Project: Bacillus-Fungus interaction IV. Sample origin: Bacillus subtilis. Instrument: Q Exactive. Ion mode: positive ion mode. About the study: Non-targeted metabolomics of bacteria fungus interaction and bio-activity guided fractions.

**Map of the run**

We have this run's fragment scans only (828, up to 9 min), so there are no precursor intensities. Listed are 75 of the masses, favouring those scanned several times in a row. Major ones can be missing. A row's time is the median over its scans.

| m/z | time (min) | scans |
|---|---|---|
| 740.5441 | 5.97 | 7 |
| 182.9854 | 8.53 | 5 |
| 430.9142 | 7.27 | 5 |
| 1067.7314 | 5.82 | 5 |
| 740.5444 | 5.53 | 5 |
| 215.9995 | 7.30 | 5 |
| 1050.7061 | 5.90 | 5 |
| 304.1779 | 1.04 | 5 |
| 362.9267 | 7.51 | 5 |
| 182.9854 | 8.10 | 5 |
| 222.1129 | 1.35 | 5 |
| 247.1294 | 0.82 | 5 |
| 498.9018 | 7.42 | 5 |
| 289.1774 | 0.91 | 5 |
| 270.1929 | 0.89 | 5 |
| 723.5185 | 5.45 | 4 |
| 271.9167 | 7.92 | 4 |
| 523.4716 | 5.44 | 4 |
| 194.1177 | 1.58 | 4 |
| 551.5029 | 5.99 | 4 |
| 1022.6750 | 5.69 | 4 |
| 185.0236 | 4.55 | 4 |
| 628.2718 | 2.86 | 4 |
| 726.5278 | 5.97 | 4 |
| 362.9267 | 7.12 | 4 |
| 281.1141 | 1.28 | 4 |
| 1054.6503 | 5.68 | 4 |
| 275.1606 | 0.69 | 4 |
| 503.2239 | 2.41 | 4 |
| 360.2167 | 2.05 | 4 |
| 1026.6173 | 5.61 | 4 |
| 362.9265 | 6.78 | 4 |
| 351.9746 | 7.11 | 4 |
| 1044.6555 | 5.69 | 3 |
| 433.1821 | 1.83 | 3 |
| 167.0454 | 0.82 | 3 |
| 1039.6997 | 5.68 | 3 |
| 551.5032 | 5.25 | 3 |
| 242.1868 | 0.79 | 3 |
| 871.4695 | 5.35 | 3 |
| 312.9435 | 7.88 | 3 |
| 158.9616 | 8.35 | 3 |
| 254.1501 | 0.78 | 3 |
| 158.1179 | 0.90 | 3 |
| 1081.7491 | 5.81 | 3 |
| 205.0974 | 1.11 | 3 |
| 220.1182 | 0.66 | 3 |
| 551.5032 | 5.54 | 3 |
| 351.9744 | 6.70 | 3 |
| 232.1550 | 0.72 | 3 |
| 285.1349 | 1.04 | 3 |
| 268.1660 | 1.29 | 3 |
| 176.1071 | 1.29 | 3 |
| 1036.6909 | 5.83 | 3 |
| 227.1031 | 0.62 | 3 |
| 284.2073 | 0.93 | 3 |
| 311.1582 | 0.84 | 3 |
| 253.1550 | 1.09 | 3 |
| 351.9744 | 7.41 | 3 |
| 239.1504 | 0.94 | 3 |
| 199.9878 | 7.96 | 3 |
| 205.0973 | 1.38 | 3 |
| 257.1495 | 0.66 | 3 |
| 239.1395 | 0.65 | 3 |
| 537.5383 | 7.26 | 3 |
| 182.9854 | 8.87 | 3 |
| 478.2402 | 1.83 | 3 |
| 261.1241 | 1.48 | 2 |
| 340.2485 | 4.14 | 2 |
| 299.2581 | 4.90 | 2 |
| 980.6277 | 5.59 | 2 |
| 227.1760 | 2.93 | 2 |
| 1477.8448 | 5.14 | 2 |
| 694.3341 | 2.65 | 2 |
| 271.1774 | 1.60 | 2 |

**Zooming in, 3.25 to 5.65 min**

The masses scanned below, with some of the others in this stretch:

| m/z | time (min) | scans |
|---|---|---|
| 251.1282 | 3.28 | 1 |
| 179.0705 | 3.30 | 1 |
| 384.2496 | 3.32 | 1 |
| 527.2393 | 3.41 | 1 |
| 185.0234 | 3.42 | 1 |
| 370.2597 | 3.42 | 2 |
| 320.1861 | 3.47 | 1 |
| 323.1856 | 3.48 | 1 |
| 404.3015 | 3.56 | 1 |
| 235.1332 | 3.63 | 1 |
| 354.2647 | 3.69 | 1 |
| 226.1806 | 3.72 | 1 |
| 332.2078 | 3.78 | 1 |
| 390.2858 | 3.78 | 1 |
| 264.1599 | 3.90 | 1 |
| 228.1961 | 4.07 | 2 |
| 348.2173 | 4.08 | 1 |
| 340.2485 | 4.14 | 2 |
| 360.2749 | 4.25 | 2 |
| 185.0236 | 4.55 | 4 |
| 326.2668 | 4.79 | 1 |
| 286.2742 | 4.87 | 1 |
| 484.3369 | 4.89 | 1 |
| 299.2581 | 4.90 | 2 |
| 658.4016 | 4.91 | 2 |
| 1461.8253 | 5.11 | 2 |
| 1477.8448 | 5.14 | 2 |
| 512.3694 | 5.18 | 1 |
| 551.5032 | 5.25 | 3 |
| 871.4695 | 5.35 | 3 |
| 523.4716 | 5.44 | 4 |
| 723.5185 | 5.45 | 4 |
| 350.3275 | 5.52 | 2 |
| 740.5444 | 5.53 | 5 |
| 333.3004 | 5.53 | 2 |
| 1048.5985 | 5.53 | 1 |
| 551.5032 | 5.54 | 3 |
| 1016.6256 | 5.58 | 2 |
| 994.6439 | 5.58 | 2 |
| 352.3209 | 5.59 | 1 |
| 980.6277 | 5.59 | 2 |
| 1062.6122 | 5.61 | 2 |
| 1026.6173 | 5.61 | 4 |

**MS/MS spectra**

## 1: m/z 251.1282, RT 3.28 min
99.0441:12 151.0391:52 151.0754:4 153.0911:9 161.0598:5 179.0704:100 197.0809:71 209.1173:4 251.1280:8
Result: C14H19O4+; most likely C14H18O4 as [M+H]+. No structure assigned.

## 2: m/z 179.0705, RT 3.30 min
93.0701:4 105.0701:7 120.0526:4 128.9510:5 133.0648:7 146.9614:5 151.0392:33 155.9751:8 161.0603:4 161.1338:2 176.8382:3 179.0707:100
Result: C10H11O3+; most likely C10H10O3 as [M+H]+. No structure assigned.

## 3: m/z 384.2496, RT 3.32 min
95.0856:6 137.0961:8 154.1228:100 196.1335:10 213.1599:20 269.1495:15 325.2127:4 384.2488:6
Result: C19H34N3O5+; most likely C19H33N3O5 as [M+H]+. No structure assigned. Likely class: Carboxylic acids and derivatives.

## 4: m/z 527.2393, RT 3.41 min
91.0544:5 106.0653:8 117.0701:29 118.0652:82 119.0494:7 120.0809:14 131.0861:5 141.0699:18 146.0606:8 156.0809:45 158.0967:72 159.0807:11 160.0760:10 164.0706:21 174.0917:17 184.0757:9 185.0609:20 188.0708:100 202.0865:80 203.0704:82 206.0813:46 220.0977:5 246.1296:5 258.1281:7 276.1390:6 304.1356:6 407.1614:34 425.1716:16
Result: Candidate ion formulas, none certain: C28H35N2O8+ 0.40. By mass alone: 158.0967 C11H12N+, 156.0809 C11H10N+, 141.0699 C11H9+, 118.0652 C8H8N+, 117.0701 C9H9+.

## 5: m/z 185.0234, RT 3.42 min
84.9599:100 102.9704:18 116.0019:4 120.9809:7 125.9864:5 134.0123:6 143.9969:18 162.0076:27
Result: Reads as calcium adduct ion (CaC5H9N2O3+).

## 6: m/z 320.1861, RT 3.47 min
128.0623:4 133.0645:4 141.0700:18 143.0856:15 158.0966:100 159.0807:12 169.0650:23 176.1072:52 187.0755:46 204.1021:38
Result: Assigned ions: 204.1021 C12H14NO2+, 187.0755 C12H11O2+, 176.1072 C11H14NO+, 169.0650 C12H9O+, 158.0966 C11H12N+, 141.0700 C11H9+. Composition C18H26NO4+; not identified further. Likely class: Carboxylic acids and derivatives.

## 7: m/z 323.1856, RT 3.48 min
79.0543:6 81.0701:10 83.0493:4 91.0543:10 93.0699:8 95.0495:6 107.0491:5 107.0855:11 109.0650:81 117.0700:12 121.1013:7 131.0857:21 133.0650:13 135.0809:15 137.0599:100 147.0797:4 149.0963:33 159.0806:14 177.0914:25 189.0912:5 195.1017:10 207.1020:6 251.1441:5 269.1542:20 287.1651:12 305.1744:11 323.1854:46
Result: Fragment formulas: 269.1542 C18H21O2+, 177.0914 C11H13O2+, 149.0963 C10H13O+, 137.0599 C8H9O2+, 131.0857 C10H11+, 109.0650 C7H9O+. Composition C18H27O5+; not identified further.

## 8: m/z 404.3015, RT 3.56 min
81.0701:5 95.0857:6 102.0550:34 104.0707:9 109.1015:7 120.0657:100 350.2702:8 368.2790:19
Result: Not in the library, but it fragments like 3-hydroxyhexadecanoyl homoserine (CCCCCCCCCCCCCC(O)CC(=O)NC(CCO)C(=O)O) offset by +30.0106 = +CH2O. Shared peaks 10, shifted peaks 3. Formula C21H41NO6, [M+H]+. The link is tentative.

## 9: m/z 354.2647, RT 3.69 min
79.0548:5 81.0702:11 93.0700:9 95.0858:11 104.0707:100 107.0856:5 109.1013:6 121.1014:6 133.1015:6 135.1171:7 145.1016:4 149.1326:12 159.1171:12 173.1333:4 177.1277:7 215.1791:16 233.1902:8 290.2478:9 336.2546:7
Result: C20H36NO4+; most likely C20H35NO4 as [M+H]+. No structure assigned. Likely class: Carboxylic acids and derivatives.

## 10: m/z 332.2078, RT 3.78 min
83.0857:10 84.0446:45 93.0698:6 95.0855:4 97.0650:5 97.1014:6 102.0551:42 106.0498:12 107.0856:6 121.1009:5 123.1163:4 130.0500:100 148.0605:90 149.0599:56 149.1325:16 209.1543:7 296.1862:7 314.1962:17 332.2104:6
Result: Fragment formulas: 148.0605 C5H10NO4+, 130.0500 C5H8NO3+. C16H30NO6+; most likely C16H29NO6 as [M+H]+. No structure assigned. Likely class: Carboxylic acids and derivatives.
Chance of each structure for C16H29NO6 [M+H]+: 3-hydroxyundecanoyl glutamic acid, CCCCCCCCC(O)CC(=O)NC(CCC(=O)O)C(=O)O (in silico), p=12%; other, p=88%

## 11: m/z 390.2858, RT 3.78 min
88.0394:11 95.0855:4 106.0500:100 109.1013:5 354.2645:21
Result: C20H40NO6+; most likely C20H39NO6 as [M+H]+. No structure assigned.

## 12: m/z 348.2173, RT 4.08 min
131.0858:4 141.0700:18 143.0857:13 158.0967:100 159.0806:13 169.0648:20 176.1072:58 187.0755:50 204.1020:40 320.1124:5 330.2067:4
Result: C20H30NO4+; most likely C20H29NO4 as [M+H]+. No structure assigned. Likely class: Carboxylic acids and derivatives.

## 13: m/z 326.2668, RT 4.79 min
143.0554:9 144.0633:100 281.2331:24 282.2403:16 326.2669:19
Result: Tentative composition C17H37NNaO3+. Another ion of the same compound would help confirm this.

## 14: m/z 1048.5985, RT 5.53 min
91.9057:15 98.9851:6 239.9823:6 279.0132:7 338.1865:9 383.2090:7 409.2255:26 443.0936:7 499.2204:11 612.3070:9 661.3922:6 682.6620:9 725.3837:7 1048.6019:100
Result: C50H87N7NaO13S+; most likely C50H87N7O13S as [M+Na]+. No structure assigned. Another ion of the same compound would help confirm this.

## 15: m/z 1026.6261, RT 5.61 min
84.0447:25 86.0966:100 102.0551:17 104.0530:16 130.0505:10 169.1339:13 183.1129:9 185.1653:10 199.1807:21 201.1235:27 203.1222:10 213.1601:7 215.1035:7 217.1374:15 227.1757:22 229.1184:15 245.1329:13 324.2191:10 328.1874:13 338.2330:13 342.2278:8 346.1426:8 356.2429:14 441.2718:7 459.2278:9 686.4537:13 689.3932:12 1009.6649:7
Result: By mass alone: 169.1339 C9H17N2O+, 130.0505 C5H8NO3+, 102.0551 C4H8NO2+, 86.0966 C5H12N+, 84.0447 C4H6NO+. Often a marker: 86.0966 (leucine or isoleucine immonium), 84.0447 (glutamate or glutamine fragment); isomers are possible.

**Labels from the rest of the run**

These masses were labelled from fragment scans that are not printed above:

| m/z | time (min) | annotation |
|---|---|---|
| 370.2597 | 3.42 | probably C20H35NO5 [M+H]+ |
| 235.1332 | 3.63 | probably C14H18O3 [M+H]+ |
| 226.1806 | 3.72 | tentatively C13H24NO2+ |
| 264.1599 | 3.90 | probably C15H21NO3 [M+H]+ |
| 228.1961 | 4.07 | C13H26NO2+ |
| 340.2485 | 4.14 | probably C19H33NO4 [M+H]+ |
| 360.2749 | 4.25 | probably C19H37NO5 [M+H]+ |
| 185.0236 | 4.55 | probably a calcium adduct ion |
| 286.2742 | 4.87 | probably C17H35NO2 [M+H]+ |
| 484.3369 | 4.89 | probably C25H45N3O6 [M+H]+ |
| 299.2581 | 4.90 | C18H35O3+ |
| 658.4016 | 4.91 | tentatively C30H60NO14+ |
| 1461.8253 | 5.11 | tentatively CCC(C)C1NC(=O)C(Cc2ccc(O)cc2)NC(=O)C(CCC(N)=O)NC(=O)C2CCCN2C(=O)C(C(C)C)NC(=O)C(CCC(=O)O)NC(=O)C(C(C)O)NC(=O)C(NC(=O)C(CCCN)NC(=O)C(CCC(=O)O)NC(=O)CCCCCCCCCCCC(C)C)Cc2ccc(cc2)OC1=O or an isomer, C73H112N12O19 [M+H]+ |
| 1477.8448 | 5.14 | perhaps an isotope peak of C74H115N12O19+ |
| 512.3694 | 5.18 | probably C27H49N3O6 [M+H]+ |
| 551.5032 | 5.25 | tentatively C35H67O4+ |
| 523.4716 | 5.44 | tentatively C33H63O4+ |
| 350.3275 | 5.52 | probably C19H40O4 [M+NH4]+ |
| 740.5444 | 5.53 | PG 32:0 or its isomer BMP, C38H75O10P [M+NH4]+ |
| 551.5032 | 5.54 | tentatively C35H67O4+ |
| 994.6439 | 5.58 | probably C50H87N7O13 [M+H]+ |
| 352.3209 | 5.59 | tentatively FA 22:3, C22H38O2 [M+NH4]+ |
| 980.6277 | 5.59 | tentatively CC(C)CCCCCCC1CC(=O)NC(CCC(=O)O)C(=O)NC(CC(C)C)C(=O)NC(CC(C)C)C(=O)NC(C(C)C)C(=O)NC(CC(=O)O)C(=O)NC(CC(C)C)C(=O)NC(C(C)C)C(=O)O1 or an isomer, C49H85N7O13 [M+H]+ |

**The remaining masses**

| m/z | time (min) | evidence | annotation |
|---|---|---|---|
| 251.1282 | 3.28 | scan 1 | probably C14H18O4 [M+H]+ |
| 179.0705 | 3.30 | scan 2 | probably C10H10O3 [M+H]+ |
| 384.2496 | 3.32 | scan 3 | probably C19H33N3O5 [M+H]+ |
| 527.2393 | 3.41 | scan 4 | unlabelled |
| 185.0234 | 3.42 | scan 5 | probably a calcium adduct ion |
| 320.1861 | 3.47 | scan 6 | C18H26NO4+ |
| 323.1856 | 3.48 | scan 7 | C18H27O5+ |
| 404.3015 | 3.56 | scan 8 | probably C21H41NO6 [M+H]+ |
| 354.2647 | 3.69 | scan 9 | probably C20H35NO4 [M+H]+ |
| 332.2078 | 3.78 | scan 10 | probably C16H29NO6 [M+H]+ |
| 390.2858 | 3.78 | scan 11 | probably C20H39NO6 [M+H]+ |
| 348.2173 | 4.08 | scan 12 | probably C20H29NO4 [M+H]+ |
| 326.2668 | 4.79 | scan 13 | tentatively C17H37NNaO3+ |
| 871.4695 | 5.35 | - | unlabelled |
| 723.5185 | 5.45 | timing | probably [M+H]+ of the molecule that gives 740.5444 (PG 32:0 or its isomer BMP) |
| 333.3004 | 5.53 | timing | probably [M+H]+ of the molecule that gives 350.3275 (C19H40O4) |
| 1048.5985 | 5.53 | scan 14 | probably C50H87N7O13S [M+Na]+ |
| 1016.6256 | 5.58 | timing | probably [M+Na]+ of the molecule that gives 994.6439 (C50H87N7O13) |
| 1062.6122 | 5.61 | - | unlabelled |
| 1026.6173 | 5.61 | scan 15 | unlabelled |

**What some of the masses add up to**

- At 5.52 min, 2 masses probably come from one molecule, C19H40O4: 350.3275 [M+NH4]+ and 333.3004 [M+H]+.
- At 5.53 min, 2 masses probably come from one molecule, PG 32:0 or its isomer BMP (C38H75O10P): 740.5444 [M+NH4]+ and 723.5185 [M+H]+.
- At 5.58 min, 2 masses probably come from one molecule, C50H87N7O13: 994.6439 [M+H]+ and 1016.6256 [M+Na]+.